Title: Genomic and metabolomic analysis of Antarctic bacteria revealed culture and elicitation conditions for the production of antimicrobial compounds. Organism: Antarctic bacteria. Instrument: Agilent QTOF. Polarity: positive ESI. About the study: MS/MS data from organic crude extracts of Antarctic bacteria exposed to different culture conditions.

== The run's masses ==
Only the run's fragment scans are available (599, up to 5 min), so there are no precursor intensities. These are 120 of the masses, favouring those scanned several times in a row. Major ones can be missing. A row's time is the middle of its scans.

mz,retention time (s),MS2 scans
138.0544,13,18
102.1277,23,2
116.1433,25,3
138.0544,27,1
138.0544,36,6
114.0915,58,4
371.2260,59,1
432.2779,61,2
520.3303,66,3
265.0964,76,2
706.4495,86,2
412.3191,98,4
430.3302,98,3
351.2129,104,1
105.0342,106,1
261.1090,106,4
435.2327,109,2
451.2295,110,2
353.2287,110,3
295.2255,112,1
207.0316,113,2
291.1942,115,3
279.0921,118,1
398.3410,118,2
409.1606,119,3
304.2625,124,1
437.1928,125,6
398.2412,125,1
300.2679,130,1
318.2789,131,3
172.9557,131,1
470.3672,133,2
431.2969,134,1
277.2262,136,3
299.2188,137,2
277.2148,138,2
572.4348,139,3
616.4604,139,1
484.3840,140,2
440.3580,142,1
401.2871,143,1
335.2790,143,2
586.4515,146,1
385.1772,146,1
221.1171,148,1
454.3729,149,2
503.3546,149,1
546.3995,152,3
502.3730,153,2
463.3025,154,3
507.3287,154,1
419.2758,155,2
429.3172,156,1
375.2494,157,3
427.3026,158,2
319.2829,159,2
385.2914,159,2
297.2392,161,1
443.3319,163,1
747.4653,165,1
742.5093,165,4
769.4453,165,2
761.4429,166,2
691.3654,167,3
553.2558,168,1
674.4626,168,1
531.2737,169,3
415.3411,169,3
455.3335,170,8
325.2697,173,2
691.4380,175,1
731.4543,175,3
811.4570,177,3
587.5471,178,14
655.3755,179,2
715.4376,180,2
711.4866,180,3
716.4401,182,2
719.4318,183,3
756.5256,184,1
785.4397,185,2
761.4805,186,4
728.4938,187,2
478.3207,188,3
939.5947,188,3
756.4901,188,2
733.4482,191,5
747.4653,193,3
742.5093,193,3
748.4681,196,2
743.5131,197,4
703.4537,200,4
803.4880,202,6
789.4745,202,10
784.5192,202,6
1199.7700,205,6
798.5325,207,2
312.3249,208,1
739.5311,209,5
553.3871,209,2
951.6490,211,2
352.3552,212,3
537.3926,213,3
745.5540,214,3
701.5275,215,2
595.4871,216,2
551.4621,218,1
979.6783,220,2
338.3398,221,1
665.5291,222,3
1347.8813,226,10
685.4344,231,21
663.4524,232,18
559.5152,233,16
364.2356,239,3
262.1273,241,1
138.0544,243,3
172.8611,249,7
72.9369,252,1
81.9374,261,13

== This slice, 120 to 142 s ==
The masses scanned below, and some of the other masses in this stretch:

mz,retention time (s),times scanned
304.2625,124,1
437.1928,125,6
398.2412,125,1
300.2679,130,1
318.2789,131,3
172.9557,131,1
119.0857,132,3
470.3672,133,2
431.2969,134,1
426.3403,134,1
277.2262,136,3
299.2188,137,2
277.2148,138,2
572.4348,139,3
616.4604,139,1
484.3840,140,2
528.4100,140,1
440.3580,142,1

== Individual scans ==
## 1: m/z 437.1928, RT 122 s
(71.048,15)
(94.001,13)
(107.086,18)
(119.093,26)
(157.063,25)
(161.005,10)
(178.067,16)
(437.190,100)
Tentative composition C24H30NaO6+. This ion alone may not settle the call.
Peak formulas, by exact mass:
  71.048 = C4H7O+
  107.086 = C8H11+
  161.005 = C3H6NaO6+
  437.190 = C24H30NaO6+ (precursor)

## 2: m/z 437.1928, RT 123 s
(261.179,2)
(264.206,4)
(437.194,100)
Tentative composition C24H30NaO6+. This ion alone may not settle the call.

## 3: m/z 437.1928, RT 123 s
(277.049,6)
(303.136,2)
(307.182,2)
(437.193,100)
Tentative composition C24H30NaO6+. This ion alone may not settle the call.

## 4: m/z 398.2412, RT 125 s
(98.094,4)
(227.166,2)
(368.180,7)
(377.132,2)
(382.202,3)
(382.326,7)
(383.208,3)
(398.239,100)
Composition C21H33N3NaO3+; not identified further. This ion alone may not settle the call.

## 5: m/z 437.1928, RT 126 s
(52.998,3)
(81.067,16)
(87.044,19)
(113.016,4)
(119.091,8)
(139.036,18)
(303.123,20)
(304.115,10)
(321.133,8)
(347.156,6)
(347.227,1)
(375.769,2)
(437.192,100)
Tentative composition C24H30NaO6+. This ion alone may not settle the call.
Peak formulas, by exact mass:
  52.998 = CH2NaO+
  87.044 = C4H7O2+
  139.036 = C5H8NaO3+
  303.123 = C17H19O5+
  321.133 = C17H21O6+
  437.192 = C24H30NaO6+ (precursor)

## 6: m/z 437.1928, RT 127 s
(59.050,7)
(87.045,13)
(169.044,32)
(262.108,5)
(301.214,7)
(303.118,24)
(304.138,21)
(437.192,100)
Tentative composition C24H30NaO6+. This ion alone may not settle the call.

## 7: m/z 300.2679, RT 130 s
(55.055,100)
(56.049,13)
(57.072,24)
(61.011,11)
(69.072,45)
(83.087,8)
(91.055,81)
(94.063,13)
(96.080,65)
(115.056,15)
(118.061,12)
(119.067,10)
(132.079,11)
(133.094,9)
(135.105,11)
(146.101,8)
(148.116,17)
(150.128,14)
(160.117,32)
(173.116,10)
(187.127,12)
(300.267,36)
Tentative composition C21H34N+. This ion alone may not settle the call.
Peak formulas, by exact mass:
  55.055 = C4H7+
  56.049 = C3H6N+
  91.055 = C7H7+
  94.063 = C6H8N+
  96.080 = C6H10N+
  132.079 = C9H10N+
  150.128 = C10H16N+
  300.267 = C21H34N+ (precursor)

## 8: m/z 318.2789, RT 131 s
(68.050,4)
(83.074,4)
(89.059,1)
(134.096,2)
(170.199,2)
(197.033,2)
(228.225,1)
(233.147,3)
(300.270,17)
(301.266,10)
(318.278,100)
Composition C21H36NO+; not identified further. A better scan would help confirm this.
Peak formulas, by exact mass:
  68.050 = C4H6N+
  134.096 = C9H12N+
  300.270 = C21H34N+ (loss of H2O)
  318.278 = C21H36NO+ (precursor)

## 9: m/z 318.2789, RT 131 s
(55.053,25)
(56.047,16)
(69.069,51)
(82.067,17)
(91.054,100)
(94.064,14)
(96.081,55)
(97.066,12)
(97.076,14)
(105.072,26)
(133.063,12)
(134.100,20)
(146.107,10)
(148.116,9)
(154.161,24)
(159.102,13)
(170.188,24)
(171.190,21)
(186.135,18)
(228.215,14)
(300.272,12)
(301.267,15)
Composition C21H36NO+; not identified further.
Peak formulas, by exact mass:
  55.053 = C4H7+
  69.069 = C5H9+
  91.054 = C7H7+
  94.064 = C6H8N+
  96.081 = C6H10N+
  97.066 = C6H9O+
  133.063 = C9H9O+
  170.188 = C11H24N+

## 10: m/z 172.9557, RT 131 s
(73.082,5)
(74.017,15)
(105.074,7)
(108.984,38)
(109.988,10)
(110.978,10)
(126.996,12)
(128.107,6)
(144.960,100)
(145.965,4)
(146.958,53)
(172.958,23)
Likely inorganic or metal-containing ion.

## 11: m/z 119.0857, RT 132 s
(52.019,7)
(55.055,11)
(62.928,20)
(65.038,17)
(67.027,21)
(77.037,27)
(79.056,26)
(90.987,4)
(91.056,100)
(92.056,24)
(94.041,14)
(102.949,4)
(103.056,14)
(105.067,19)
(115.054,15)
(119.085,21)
Composition C9H11+; not identified further. A better scan would help confirm this. Much of the strong signal is not assigned to this ion.

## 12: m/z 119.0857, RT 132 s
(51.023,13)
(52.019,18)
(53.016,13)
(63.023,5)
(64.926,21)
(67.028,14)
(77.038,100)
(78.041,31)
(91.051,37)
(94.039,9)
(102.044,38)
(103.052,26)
Tentative composition C9H11+. May be an in-source fragment. Much of the strong signal is not assigned to this ion.

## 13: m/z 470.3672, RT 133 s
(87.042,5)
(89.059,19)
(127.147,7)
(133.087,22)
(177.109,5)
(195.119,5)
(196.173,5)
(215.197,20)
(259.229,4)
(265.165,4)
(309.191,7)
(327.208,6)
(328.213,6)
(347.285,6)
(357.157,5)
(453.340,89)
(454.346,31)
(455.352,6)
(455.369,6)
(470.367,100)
Tentatively CCCCCCCCCOCCOCCOCCOCCOCCOCCOCCO (C23H48O8, [M+NH4]+). A better scan would help confirm this.
Peak formulas, by exact mass:
  89.059 = C4H9O2+
  127.147 = C9H19+
  133.087 = C6H13O3+
  453.340 = C23H49O8+ (loss of NH3)
  470.367 = C23H52NO8+ (precursor)
Chance of each structure for C23H48O8 [M+NH4]+:
  CCCCCCCCCOCCOCCOCCOCCOCCOCCOCCO 0.50
  none of these 0.50

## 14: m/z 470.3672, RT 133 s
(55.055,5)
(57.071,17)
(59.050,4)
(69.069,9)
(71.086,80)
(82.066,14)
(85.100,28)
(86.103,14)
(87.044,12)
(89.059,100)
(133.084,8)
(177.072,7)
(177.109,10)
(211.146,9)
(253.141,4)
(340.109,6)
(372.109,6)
Tentatively CCCCCCCCCOCCOCCOCCOCCOCCOCCOCCO or a related isomer (C23H48O8, [M+NH4]+). Likely class: Organooxygen compounds.
Peak formulas, by exact mass:
  55.055 = C4H7+
  57.071 = C4H9+
  59.050 = C3H7O+
  69.069 = C5H9+
  71.086 = C5H11+
  85.100 = C6H13+
  87.044 = C4H7O2+
  89.059 = C4H9O2+
  211.146 = C16H19+
  253.141 = C14H21O4+
Chance of each structure for C23H48O8 [M+NH4]+:
  CCCCCCCCCOCCOCCOCCOCCOCCOCCOCCO 0.41
  CCC(C)CCCCCOCCOCCOCCOCCOCCOCCOCCO (in silico) 0.03
  CC(C)CCCCCCOCCOCCOCCOCCOCCOCCOCCO (in silico) 0.03
  none of these 0.53

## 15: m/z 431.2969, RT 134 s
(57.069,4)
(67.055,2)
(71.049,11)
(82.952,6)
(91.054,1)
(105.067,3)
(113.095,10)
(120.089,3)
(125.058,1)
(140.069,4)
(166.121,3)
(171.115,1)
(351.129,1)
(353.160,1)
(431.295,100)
Ion C21H44NaO7+, likely [M+Na]+ of C21H44O7; structure open. Likely class: Organooxygen compounds. This ion alone may not settle the call.
Peak formulas, by exact mass:
  57.069 = C4H9+
  67.055 = C5H7+
  71.049 = C4H7O+
  91.054 = C7H7+
  113.095 = C7H13O+
  431.295 = C21H44NaO7+ (precursor)

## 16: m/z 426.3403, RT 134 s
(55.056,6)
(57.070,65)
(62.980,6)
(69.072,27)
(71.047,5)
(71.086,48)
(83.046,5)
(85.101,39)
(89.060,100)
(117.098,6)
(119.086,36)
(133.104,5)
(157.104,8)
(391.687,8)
Appears at about the same time as scan 15, and together they fit one molecule, C21H44O7, as [M+Na]+ there and [M+NH4]+ here. So this ion is probably C21H48NO7+.
Peak formulas, by exact mass:
  57.070 = C4H9+
  71.047 = C4H7O+
  71.086 = C5H11+
  85.101 = C6H13+
  89.060 = C4H9O2+
  119.086 = C9H11+
Chance of each structure for C21H44O7 [M+NH4]+:
  CCCCCCCCCOCCOCCOCCOCCOCCOCCO 0.37
  none of these 0.63

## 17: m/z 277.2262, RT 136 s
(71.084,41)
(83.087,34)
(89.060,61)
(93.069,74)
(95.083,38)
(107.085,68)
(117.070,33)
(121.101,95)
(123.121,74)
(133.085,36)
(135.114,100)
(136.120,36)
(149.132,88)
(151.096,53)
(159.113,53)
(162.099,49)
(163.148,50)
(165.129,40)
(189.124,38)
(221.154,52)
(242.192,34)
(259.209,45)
By mass alone: 163.148 C12H19+, 149.132 C11H17+, 117.070 C9H9+, 71.084 C5H11+.

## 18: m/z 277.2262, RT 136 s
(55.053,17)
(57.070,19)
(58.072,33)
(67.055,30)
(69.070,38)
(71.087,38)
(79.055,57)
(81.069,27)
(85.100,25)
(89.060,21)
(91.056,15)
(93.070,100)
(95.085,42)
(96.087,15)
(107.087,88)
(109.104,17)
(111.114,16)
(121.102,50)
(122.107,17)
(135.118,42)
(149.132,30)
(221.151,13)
By mass alone: 135.118 C10H15+, 85.100 C6H13+, 79.055 C6H7+, 69.070 C5H9+, 67.055 C5H7+, 57.070 C4H9+, 55.053 C4H7+.

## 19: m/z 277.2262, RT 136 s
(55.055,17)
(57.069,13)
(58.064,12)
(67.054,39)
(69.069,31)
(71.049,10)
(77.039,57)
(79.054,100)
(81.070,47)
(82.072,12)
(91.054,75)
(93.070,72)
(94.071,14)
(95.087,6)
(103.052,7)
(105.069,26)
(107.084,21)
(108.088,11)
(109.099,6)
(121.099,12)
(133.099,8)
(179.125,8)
By mass alone: 95.087 C7H11+, 93.070 C7H9+, 91.054 C7H7+, 81.070 C6H9+, 77.039 C6H5+, 69.069 C5H9+, 67.054 C5H7+, 58.064 C3H8N+, 57.069 C4H9+, 55.055 C4H7+. Possible markers: 91.054 (benzyl or tropylium). Ranked ion formulas (unconfirmed): C17H29N2O+ 0.40.

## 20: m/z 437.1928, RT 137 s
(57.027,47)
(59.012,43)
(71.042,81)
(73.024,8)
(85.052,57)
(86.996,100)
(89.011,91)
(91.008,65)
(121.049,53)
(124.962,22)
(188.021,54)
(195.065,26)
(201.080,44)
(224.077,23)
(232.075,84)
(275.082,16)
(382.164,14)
Tentative composition C24H30NaO6+. This ion alone may not settle the call. Much of the strong signal is not assigned to this ion.

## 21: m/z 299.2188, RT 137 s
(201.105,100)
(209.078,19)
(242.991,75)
Tentative composition C17H31O4+. This ion alone may not settle the call.

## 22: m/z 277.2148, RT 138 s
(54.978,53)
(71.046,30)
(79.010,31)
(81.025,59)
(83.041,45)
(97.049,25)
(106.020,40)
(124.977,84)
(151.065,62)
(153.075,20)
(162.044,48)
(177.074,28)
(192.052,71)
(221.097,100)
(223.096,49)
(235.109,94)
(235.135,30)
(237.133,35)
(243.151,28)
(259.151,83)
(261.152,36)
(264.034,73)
Tentative composition C18H29O2+. A better scan would help confirm this. Much of the strong signal is not assigned to this ion.

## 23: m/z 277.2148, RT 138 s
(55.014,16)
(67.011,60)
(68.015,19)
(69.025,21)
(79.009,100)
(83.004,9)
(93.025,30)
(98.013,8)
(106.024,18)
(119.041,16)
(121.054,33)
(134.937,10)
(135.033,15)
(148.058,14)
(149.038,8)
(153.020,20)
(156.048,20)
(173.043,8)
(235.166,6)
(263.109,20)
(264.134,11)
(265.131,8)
Tentative composition C18H29O2+. A better scan would help confirm this. Much of the strong signal is not assigned to this ion.

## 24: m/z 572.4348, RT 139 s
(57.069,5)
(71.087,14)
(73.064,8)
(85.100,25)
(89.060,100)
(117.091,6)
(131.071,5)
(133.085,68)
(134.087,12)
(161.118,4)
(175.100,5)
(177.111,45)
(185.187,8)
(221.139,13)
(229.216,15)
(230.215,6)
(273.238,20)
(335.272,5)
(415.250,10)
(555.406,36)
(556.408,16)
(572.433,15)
Tentatively CCCCCCCCCCOCCOCCOCCOCCOCCOCCOCCOCCOCCO or a related isomer (C28H58O10, [M+NH4]+). Likely class: Organooxygen compounds.
Peak formulas, by exact mass:
  57.069 = C4H9+
  71.087 = C5H11+
  73.064 = C4H9O+
  85.100 = C6H13+
  89.060 = C4H9O2+
  117.091 = C6H13O2+
  131.071 = C6H11O3+
  133.085 = C6H13O3+
  161.118 = C8H17O3+
  177.111 = C8H17O4+
  221.139 = C10H21O5+
  229.216 = C14H29O2+
  415.250 = C18H39O10+
  555.406 = C28H59O10+ (loss of NH3)
  572.433 = C28H62NO10+ (precursor)

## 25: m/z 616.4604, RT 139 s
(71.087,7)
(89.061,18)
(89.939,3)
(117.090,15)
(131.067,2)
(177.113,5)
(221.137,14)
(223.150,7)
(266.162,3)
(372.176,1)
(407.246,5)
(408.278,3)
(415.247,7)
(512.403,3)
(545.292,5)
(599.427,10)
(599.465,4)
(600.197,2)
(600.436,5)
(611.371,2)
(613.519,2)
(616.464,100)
Tentative composition C30H66NO11+.

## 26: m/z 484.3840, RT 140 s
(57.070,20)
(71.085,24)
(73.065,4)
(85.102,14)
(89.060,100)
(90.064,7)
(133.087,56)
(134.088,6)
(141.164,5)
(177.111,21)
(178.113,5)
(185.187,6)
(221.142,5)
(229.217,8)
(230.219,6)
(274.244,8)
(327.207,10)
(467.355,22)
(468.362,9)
Tentatively CCCCCCCCCCOCCOCCOCCOCCOCCOCCOCCO or a related isomer (C24H50O8, [M+NH4]+). Likely class: Organooxygen compounds.
Peak formulas, by exact mass:
  57.070 = C4H9+
  71.085 = C5H11+
  73.065 = C4H9O+
  85.102 = C6H13+
  89.060 = C4H9O2+
  133.087 = C6H13O3+
  141.164 = C10H21+
  177.111 = C8H17O4+
  229.217 = C14H29O2+
  467.355 = C24H51O8+ (loss of NH3)

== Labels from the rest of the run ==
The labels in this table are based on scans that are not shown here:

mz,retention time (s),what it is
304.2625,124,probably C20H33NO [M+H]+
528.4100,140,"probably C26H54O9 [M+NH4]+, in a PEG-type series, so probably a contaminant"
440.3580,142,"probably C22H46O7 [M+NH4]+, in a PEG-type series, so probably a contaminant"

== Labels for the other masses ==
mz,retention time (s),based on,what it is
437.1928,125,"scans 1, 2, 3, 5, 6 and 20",tentatively C24H30NaO6+
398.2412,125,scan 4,probably C21H33N3NaO3+
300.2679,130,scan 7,tentatively C21H34N+
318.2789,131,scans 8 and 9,probably C21H36NO+
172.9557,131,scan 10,probably an inorganic or metal-containing ion
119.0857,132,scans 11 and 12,probably C9H11+ (the spectrum may be mixed)
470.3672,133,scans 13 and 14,"tentatively CCCCCCCCCOCCOCCOCCOCCOCCOCCOCCO, C23H48O8 [M+NH4]+, usually a lab contaminant"
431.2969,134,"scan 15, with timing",probably [M+Na]+ of the molecule that gives 426.3403 (C21H44O7)
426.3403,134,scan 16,probably C21H44O7 [M+NH4]+
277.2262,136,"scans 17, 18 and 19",unknown
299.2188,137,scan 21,tentatively C17H31O4+
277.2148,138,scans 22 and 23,tentatively C18H29O2+ (the spectrum may be mixed)
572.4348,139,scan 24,"tentatively CCCCCCCCCCOCCOCCOCCOCCOCCOCCOCCOCCOCCO or an isomer, C28H58O10 [M+NH4]+, usually a lab contaminant"
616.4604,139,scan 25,"tentatively C30H66NO11+, in a PEG-type series, so probably a contaminant"
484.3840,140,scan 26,"tentatively CCCCCCCCCCOCCOCCOCCOCCOCCOCCOCCO or an isomer, C24H50O8 [M+NH4]+, usually a lab contaminant"

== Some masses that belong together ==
- At 134 s, 2 masses probably come from one molecule, C21H44O7: 426.3403 [M+NH4]+ and 431.2969 [M+Na]+.